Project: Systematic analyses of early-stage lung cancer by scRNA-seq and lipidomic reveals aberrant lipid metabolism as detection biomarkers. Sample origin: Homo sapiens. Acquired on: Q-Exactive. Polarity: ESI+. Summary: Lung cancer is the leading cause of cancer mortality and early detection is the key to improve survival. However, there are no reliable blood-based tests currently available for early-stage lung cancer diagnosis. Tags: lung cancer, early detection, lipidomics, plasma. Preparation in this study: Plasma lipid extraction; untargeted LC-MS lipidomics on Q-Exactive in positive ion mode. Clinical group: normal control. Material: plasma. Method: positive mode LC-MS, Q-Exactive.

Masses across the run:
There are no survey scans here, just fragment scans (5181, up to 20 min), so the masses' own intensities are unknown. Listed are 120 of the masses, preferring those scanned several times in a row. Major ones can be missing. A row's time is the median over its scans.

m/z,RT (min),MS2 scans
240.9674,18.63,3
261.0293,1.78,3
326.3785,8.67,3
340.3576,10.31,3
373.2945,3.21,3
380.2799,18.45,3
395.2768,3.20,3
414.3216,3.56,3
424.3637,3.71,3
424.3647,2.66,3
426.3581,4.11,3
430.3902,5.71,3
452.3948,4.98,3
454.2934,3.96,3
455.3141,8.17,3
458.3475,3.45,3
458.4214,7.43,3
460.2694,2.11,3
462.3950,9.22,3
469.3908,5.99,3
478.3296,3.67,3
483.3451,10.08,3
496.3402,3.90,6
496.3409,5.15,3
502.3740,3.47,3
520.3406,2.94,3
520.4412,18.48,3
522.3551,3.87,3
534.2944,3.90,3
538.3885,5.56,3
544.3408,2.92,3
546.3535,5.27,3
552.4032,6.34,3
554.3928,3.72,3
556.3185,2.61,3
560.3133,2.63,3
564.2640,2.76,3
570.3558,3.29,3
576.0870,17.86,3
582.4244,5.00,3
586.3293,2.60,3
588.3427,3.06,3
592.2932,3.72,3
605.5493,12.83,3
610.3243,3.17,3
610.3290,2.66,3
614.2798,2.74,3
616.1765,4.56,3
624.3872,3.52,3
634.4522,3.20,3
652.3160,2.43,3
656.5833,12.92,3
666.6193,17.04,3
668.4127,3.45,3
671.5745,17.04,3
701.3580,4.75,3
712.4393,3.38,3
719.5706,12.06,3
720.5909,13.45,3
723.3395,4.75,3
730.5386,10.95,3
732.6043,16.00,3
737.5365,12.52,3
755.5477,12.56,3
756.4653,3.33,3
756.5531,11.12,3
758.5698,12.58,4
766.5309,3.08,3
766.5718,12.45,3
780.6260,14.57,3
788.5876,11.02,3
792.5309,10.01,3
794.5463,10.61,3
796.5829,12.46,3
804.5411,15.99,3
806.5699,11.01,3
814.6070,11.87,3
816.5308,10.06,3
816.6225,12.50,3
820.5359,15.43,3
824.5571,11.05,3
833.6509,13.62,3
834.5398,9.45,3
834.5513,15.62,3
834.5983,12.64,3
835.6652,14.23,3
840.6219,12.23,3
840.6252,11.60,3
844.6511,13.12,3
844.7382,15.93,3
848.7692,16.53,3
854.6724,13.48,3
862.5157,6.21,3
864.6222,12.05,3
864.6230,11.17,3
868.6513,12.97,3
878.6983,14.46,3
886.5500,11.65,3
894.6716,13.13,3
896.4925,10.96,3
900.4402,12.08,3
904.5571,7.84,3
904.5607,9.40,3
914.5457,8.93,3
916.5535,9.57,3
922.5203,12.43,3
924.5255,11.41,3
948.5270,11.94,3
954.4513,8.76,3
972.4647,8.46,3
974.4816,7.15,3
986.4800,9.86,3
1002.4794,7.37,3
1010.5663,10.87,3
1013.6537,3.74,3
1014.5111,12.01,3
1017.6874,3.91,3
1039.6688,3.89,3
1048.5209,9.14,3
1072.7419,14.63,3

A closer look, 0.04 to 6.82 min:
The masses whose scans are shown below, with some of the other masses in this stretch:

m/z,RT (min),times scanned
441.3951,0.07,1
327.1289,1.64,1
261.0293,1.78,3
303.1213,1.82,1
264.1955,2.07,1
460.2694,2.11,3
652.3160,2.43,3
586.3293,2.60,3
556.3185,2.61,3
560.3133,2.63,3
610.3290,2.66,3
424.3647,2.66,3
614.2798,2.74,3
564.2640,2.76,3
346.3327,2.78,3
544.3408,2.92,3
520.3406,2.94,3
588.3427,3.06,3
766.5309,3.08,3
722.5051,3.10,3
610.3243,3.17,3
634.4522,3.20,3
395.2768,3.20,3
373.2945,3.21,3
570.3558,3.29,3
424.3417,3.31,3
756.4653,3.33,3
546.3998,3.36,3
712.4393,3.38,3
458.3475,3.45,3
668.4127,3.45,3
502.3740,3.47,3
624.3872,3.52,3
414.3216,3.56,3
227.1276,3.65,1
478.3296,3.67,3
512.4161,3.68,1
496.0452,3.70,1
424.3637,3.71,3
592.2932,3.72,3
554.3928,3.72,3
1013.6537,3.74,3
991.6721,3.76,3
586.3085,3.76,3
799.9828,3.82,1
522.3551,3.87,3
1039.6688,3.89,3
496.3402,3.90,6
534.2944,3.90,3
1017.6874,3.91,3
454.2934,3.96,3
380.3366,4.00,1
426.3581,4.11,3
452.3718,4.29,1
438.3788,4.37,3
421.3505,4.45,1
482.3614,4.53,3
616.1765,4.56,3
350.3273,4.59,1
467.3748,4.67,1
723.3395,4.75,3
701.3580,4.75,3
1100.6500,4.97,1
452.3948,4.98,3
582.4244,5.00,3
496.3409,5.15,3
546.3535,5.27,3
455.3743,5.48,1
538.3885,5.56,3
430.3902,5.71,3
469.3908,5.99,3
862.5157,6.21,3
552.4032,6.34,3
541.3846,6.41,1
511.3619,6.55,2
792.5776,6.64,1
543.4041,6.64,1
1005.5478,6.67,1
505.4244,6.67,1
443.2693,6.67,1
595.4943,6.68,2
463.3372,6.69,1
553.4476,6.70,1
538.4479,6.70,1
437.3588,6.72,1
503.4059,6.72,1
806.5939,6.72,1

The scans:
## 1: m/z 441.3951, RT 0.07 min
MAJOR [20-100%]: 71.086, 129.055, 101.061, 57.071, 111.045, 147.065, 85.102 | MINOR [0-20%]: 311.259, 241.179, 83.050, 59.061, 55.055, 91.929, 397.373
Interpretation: C27H53O4+; most likely C27H52O4 as [M+H]+. No structure assigned. Class: Fatty Acyls.
Structure candidates for C27H52O4 [M+H]+, most likely first:
  CCCCCCCCCCCCCOC(=O)CCCCC(=O)OCCCCCCCC (in silico): 14%
  something else: 86%
Annotated peaks:
  m/z 397.373 C25H49O3+
  m/z 311.259 C19H35O3+
  m/z 147.065 C6H11O4+
  m/z 129.055 C6H9O3+
  m/z 111.045 C6H7O2+
  m/z 101.061 C5H9O2+
  m/z 85.102 C6H13+
  m/z 83.050 C5H7O+
  m/z 71.086 C5H11+
  m/z 57.071 C4H9+
  m/z 55.055 C4H7+

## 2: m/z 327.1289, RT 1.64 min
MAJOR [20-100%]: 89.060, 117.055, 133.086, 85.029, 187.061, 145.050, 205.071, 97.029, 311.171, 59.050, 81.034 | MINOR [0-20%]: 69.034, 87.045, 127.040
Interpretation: C12H23O10+; most likely C12H22O10 as [M+H]+. No structure assigned.
Annotated peaks:
  m/z 205.071 C8H13O6+
  m/z 145.050 C6H9O4+
  m/z 133.086 C6H13O3+
  m/z 127.040 C6H7O3+
  m/z 117.055 C5H9O3+
  m/z 97.029 C5H5O2+
  m/z 89.060 C4H9O2+
  m/z 87.045 C4H7O2+
  m/z 85.029 C4H5O2+
  m/z 81.034 C5H5O+
  m/z 69.034 C4H5O+
  m/z 59.050 C3H7O+

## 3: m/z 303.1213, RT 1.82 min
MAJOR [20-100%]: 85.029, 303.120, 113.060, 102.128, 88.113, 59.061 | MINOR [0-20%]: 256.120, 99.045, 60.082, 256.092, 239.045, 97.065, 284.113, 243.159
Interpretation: Composition C15H20NaO5+; not identified further. This ion alone may not settle the call.
Annotated peaks:
  m/z 303.120 C15H20NaO5+ precursor
  m/z 113.060 C6H9O2+
  m/z 99.045 C5H7O2+
  m/z 97.065 C6H9O+
  m/z 85.029 C4H5O2+

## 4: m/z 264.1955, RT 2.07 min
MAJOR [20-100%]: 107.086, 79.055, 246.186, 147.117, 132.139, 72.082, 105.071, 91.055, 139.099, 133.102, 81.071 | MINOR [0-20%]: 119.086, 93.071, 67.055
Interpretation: Composition C16H26NO2+; not identified further.
Annotated peaks:
  m/z 246.186 C16H24NO+
  m/z 147.117 C11H15+
  m/z 133.102 C10H13+
  m/z 132.139 C7H18NO+
  m/z 119.086 C9H11+
  m/z 107.086 C8H11+
  m/z 105.071 C8H9+
  m/z 93.071 C7H9+
  m/z 91.055 C7H7+
  m/z 81.071 C6H9+
  m/z 79.055 C6H7+
  m/z 72.082 C4H10N+
  m/z 67.055 C5H7+

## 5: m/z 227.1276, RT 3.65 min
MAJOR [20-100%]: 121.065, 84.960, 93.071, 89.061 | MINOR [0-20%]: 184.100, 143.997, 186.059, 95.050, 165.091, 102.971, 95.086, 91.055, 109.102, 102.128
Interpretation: Composition C12H19O4+; not identified further. May be an in-source fragment.
Annotated peaks:
  m/z 165.091 C10H13O2+
  m/z 121.065 C8H9O+
  m/z 109.102 C8H13+
  m/z 95.086 C7H11+
  m/z 95.050 C6H7O+
  m/z 93.071 C7H9+
  m/z 91.055 C7H7+
  m/z 89.061 C4H9O2+

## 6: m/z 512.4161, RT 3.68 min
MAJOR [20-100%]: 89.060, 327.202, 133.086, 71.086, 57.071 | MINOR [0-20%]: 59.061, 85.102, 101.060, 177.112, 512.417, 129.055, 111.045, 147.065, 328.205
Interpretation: C26H58NO8+; most likely C26H54O8 as [M+NH4]+. No structure assigned.
Annotated peaks:
  m/z 512.417 C26H58NO8+ precursor
  m/z 327.202 C14H31O8+
  m/z 177.112 C8H17O4+
  m/z 147.065 C6H11O4+
  m/z 133.086 C6H13O3+
  m/z 129.055 C6H9O3+
  m/z 111.045 C6H7O2+
  m/z 101.060 C5H9O2+
  m/z 89.060 C4H9O2+
  m/z 85.102 C6H13+
  m/z 71.086 C5H11+
  m/z 57.071 C4H9+

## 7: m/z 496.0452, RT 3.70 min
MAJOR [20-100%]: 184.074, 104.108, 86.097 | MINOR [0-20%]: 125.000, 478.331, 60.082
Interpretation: By mass alone: 104.108 C5H14NO+, 86.097 C5H12N+, 60.082 C3H10N+. Often a marker: 104.108 (choline); isomers are possible.

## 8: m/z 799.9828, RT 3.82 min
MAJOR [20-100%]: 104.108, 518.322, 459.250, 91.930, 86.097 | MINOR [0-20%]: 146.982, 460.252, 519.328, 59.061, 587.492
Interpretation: By mass alone: 104.108 C5H14NO+, 86.097 C5H12N+, 59.061 C2H7N2+. Often a marker: 104.108 (choline), 86.097 (leucine or isoleucine immonium); isomers are possible.

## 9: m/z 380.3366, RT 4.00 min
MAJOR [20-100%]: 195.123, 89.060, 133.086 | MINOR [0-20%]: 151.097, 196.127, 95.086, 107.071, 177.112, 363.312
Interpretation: Composition C20H46NO5+; not identified further. Class: Organooxygen compounds.
Annotated peaks:
  m/z 363.312 C20H43O5+
  m/z 195.123 C8H19O5+
  m/z 151.097 C6H15O4+
  m/z 107.071 C4H11O3+
  m/z 95.086 C7H11+

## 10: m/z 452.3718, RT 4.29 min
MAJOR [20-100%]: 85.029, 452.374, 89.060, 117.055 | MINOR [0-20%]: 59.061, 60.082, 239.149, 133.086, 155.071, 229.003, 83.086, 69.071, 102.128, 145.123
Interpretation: Composition C27H50NO4+; not identified further. Class: Fatty Acyls.
Annotated peaks:
  m/z 452.374 C27H50NO4+ precursor
  m/z 155.071 C8H11O3+
  m/z 145.123 C8H17O2+
  m/z 117.055 C5H9O3+
  m/z 102.128 C6H16N+
  m/z 85.029 C4H5O2+
  m/z 83.086 C6H11+
  m/z 69.071 C5H9+
  m/z 60.082 C3H10N+

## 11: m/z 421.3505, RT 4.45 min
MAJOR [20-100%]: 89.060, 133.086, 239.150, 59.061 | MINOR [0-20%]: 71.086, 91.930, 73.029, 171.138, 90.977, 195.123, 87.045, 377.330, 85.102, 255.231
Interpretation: C23H49O6+; most likely C23H48O6 as [M+H]+. No structure assigned. Class: Organooxygen compounds.
Structure candidates for C23H48O6 [M+H]+, most likely first:
  2-[2-[2-[2-(2-tridecoxyethoxy)ethoxy]ethoxy]ethoxy]ethanol, CCCCCCCCCCCCCOCCOCCOCCOCCOCCO: 16%
  CCCCCCCCCCCC(C)OCCOCCOCCOCCOCCO (in silico): 8%
  something else: 76%
Annotated peaks:
  m/z 377.330 C21H45O5+
  m/z 239.150 C10H23O6+
  m/z 195.123 C8H19O5+
  m/z 171.138 C10H19O2+
  m/z 87.045 C4H7O2+
  m/z 85.102 C6H13+
  m/z 73.029 C3H5O2+
  m/z 71.086 C5H11+

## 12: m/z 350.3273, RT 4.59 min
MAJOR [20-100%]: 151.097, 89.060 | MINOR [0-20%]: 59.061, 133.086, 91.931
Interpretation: C19H44NO4+; most likely C19H40O4 as [M+NH4]+. No structure assigned.
Structure candidates for C19H40O4 [M+NH4]+, most likely first:
  2-[2-(2-tridecoxyethoxy)ethoxy]ethanol, CCCCCCCCCCCCCOCCOCCOCCO: 50%
  2-[2-(2-tridecan-2-yloxyethoxy)ethoxy]ethanol, CCCCCCCCCCCC(C)OCCOCCOCCO: 9%
  something else: 41%
Annotated peaks:
  m/z 151.097 C6H15O4+

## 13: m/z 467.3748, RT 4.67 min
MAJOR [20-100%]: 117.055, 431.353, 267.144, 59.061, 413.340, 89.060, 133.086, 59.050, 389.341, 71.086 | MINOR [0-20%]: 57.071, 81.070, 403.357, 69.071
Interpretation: Best ion formula, uncertain: C28H51O5+. This spectrum alone may not be enough to confirm it.
Annotated peaks:
  m/z 431.353 C28H47O3+
  m/z 403.357 C27H47O2+
  m/z 389.341 C26H45O2+
  m/z 117.055 C5H9O3+
  m/z 81.070 C6H9+
  m/z 71.086 C5H11+
  m/z 69.071 C5H9+
  m/z 59.050 C3H7O+
  m/z 57.071 C4H9+

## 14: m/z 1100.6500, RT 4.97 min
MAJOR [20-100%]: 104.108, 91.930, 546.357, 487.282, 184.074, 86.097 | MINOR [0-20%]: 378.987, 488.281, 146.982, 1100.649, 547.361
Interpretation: By mass alone: 104.108 C5H14NO+, 86.097 C5H12N+. Often a marker: 104.108 (choline); isomers are possible.

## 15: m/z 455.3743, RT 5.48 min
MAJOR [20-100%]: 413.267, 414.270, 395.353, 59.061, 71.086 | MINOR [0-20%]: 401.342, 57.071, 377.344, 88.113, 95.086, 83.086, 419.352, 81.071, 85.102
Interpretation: Mass differences fit 3 H2O to 401.342. By mass alone: 95.086 C7H11+, 88.113 C5H14N+, 85.102 C6H13+, 83.086 C6H11+, 81.071 C6H9+, 71.086 C5H11+, 59.061 C2H7N2+, 57.071 C4H9+.

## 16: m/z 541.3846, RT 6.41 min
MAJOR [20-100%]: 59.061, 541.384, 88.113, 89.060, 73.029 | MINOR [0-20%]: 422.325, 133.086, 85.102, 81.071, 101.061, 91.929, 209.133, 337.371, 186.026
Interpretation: Tentative formulas, best first: C29H53N2O7+ 0.34. By mass alone: 89.060 C4H9O2+, 88.113 C5H14N+, 85.102 C6H13+, 81.071 C6H9+, 73.029 C3H5O2+, 59.061 C2H7N2+. Often a marker: 89.060 (polyethylene glycol unit); isomers are possible.

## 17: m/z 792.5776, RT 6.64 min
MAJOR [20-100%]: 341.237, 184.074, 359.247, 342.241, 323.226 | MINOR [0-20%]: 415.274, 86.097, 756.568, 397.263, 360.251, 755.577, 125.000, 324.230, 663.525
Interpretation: C42H83NO10P+; most likely C42H82NO10P as [M+H]+. No structure assigned. Class: Glycerophospholipids.
Annotated peaks:
  m/z 663.525 C40H71O7+
  m/z 184.074 C5H15NO4P+
  m/z 125.000 C2H6O4P+
  m/z 86.097 C5H12N+

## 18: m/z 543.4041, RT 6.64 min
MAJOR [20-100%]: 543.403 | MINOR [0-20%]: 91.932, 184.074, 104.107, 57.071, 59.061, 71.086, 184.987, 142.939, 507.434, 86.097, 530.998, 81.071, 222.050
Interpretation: By mass alone: 104.107 C5H14NO+, 86.097 C5H12N+, 81.071 C6H9+, 71.086 C5H11+, 59.061 C2H7N2+, 57.071 C4H9+. Often a marker: 104.107 (choline); isomers are possible.

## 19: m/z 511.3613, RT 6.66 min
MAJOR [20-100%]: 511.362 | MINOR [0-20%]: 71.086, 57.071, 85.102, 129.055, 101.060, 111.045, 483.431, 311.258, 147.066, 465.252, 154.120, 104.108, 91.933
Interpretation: By mass alone: 104.108 C5H14NO+, 85.102 C6H13+, 71.086 C5H11+, 57.071 C4H9+.

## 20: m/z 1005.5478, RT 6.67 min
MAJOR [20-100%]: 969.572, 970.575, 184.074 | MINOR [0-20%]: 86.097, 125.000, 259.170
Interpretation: Mass differences fit HCl to 969.572. By mass alone: 86.097 C5H12N+.

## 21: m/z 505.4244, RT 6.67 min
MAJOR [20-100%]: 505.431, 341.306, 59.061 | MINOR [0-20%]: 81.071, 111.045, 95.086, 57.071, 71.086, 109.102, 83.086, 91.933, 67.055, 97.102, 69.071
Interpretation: Tentative formulas, best first: C27H57N2O6+ 0.10. By mass alone: 109.102 C8H13+, 97.102 C7H13+, 95.086 C7H11+, 83.086 C6H11+, 81.071 C6H9+, 71.086 C5H11+, 69.071 C5H9+, 67.055 C5H7+, 59.061 C2H7N2+, 57.071 C4H9+.

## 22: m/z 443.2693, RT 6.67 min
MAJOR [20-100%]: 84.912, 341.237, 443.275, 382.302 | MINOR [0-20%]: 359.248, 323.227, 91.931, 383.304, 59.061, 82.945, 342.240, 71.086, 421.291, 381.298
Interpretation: By mass alone: 71.086 C5H11+, 59.061 C2H7N2+.

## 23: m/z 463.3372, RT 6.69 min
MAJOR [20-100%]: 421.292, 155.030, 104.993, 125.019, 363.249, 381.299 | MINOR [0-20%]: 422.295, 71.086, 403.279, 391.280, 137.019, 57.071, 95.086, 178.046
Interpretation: Tentative formulas, best first: C25H52O3PS+ 0.48. Mass differences fit C3H6 to 421.292. By mass alone: 95.086 C7H11+, 71.086 C5H11+, 57.071 C4H9+.

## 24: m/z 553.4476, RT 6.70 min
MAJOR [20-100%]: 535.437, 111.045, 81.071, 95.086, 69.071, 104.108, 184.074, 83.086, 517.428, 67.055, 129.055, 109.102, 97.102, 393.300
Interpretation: Mass differences fit H2O to 535.437, 2 H2O to 517.428. By mass alone: 109.102 C8H13+, 104.108 C5H14NO+, 97.102 C7H13+, 95.086 C7H11+, 83.086 C6H11+, 81.071 C6H9+, 69.071 C5H9+, 67.055 C5H7+. Often a marker: 104.108 (choline); isomers are possible.

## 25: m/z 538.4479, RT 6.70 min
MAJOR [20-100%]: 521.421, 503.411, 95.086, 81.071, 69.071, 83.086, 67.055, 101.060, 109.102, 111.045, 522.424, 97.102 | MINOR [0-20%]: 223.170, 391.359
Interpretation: Best ion formula, uncertain: C32H60NO5+. This scan alone may not settle the call.
Annotated peaks:
  m/z 521.421 C32H57O5+
  m/z 503.411 C32H55O4+
  m/z 391.359 C26H47O2+
  m/z 223.170 C14H23O2+
  m/z 111.045 C6H7O2+
  m/z 109.102 C8H13+
  m/z 101.060 C5H9O2+
  m/z 97.102 C7H13+
  m/z 95.086 C7H11+
  m/z 83.086 C6H11+
  m/z 81.071 C6H9+
  m/z 69.071 C5H9+
  m/z 67.055 C5H7+

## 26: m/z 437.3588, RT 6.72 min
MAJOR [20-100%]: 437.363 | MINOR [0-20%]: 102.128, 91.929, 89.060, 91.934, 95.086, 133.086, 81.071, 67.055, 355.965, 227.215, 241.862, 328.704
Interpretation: By mass alone: 102.128 C6H16N+, 95.086 C7H11+, 89.060 C4H9O2+, 81.071 C6H9+, 67.055 C5H7+. Often a marker: 89.060 (polyethylene glycol unit); isomers are possible.

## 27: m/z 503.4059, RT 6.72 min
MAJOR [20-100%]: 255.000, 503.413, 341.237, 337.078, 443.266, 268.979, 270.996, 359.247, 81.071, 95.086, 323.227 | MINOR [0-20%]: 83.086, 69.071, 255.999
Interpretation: By mass alone: 95.086 C7H11+, 83.086 C6H11+, 81.071 C6H9+, 69.071 C5H9+.

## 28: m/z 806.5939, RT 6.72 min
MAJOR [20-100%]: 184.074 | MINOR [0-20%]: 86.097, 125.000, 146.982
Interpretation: A weak lead: PC 35:1;O2, C43H84NO10P, [M+H]+.
Annotated peaks:
  m/z 184.074 C5H15NO4P+
  m/z 125.000 C2H6O4P+
  m/z 86.097 C5H12N+

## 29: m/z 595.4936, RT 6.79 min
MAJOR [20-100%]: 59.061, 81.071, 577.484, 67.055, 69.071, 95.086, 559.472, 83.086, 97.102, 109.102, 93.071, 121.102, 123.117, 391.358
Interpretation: Best ion formula, uncertain: C36H67O6+.
Annotated peaks:
  m/z 577.484 C36H65O5+
  m/z 559.472 C36H63O4+
  m/z 391.358 C26H47O2+
  m/z 123.117 C9H15+
  m/z 121.102 C9H13+
  m/z 109.102 C8H13+
  m/z 97.102 C7H13+
  m/z 95.086 C7H11+
  m/z 93.071 C7H9+
  m/z 83.086 C6H11+
  m/z 81.071 C6H9+
  m/z 69.071 C5H9+
  m/z 67.055 C5H7+

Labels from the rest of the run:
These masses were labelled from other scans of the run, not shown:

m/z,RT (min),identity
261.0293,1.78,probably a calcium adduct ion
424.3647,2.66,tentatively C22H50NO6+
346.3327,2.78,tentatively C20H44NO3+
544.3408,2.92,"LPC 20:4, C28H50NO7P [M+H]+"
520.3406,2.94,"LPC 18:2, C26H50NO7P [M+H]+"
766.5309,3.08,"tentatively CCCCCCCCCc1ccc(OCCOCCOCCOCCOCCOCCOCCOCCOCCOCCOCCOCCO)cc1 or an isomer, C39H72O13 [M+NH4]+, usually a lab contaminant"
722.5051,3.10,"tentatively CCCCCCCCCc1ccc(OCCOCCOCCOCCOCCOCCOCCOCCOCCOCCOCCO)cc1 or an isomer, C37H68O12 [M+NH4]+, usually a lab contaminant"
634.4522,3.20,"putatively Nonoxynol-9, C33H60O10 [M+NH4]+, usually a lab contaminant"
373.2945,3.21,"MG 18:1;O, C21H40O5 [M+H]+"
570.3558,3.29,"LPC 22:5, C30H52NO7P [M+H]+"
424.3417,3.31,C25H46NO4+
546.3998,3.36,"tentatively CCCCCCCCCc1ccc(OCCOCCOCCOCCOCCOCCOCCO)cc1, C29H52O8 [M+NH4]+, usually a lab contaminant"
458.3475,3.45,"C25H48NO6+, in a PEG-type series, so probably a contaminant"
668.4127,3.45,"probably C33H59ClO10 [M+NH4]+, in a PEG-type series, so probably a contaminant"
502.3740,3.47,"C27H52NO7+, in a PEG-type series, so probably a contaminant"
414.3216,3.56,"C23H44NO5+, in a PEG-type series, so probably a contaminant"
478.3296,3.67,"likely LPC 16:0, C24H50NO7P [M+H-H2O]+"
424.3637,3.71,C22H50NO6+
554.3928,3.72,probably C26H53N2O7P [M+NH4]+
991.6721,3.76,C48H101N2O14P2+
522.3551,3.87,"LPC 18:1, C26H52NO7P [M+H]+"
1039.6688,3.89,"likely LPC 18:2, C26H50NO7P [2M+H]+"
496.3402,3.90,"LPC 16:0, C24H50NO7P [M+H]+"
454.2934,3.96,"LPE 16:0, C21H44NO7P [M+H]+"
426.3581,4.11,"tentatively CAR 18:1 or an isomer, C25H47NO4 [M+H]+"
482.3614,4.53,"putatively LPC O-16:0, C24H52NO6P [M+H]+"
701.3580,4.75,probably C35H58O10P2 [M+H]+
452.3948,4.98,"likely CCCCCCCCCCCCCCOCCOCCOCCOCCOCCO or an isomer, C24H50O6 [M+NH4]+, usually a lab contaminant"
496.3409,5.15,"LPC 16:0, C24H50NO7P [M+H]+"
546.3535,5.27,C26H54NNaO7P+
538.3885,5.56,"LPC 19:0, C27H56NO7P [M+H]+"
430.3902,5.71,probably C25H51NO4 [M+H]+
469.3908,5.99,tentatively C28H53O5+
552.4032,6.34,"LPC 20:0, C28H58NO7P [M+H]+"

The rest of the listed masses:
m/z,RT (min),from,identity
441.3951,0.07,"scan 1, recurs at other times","probably C27H52O4 [M+H]+ (perhaps background, or a peak's tail)"
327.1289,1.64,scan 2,probably C12H22O10 [M+H]+
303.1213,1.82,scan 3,probably C15H20NaO5+
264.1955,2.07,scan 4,C16H26NO2+
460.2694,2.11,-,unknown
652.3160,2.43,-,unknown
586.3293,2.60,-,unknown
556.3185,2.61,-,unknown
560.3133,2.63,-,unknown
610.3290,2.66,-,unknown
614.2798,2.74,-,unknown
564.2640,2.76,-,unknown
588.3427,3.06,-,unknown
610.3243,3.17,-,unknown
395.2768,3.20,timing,probably [M+Na]+ of the molecule that gives 373.2945 (MG 18:1;O)
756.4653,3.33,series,"probably a PEG-type polymer or detergent, one of a series with steps of C2H4O"
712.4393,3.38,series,"probably a PEG-type polymer or detergent, one of a series with steps of C2H4O"
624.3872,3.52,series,"probably a PEG-type polymer or detergent, one of a series with steps of C2H4O"
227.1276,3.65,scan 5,C12H19O4+
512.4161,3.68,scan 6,probably C26H54O8 [M+NH4]+
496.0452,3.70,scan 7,unknown
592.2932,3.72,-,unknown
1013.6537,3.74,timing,probably [2M+Na]+ of the molecule that gives 478.3296 (likely LPC 16:0)
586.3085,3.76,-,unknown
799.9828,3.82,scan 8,unknown
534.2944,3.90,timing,probably [M+K]+ of the molecule that gives 496.3402 (LPC 16:0)
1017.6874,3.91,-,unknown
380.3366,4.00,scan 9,C20H46NO5+
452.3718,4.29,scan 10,C27H50NO4+
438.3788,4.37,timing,probably [M+NH4]+ of the molecule that gives 421.3505 (C23H48O6)
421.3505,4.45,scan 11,probably C23H48O6 [M+H]+
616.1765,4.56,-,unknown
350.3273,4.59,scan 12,probably C19H40O4 [M+NH4]+
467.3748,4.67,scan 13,tentatively C28H51O5+
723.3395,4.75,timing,probably [M+Na]+ of the molecule that gives 701.3580 (C35H58O10P2)
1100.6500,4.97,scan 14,unknown
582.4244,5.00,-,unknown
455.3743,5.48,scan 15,unknown
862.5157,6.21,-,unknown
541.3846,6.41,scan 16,unknown
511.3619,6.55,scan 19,unknown
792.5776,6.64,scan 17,probably C42H82NO10P [M+H]+
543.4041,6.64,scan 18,unknown
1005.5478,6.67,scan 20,unknown
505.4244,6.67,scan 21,unknown
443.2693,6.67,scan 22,unknown
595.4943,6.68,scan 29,tentatively C36H67O6+
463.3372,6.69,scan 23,unknown
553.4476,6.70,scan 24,unknown
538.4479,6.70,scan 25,tentatively C32H60NO5+
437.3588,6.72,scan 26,unknown
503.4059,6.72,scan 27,unknown
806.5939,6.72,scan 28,"tentatively PC 35:1;O2, C43H84NO10P [M+H]+"

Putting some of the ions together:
- At 3.21 min, 2 masses probably come from one molecule, MG 18:1;O (C21H40O5): 373.2945 [M+H]+ and 395.2768 [M+Na]+.
- At 3.67 min, 2 masses probably come from one molecule, likely LPC 16:0 (C24H50NO7P): 478.3296 [M+H-H2O]+ and 1013.6537 [2M+Na]+.
- At 3.90 min, 2 masses probably come from one molecule, LPC 16:0 (C24H50NO7P): 496.3402 [M+H]+ and 534.2944 [M+K]+.
- At 4.45 min, 2 masses probably come from one molecule, C23H48O6: 421.3505 [M+H]+ and 438.3788 [M+NH4]+.
- At 4.75 min, 2 masses probably come from one molecule, C35H58O10P2: 701.3580 [M+H]+ and 723.3395 [M+Na]+.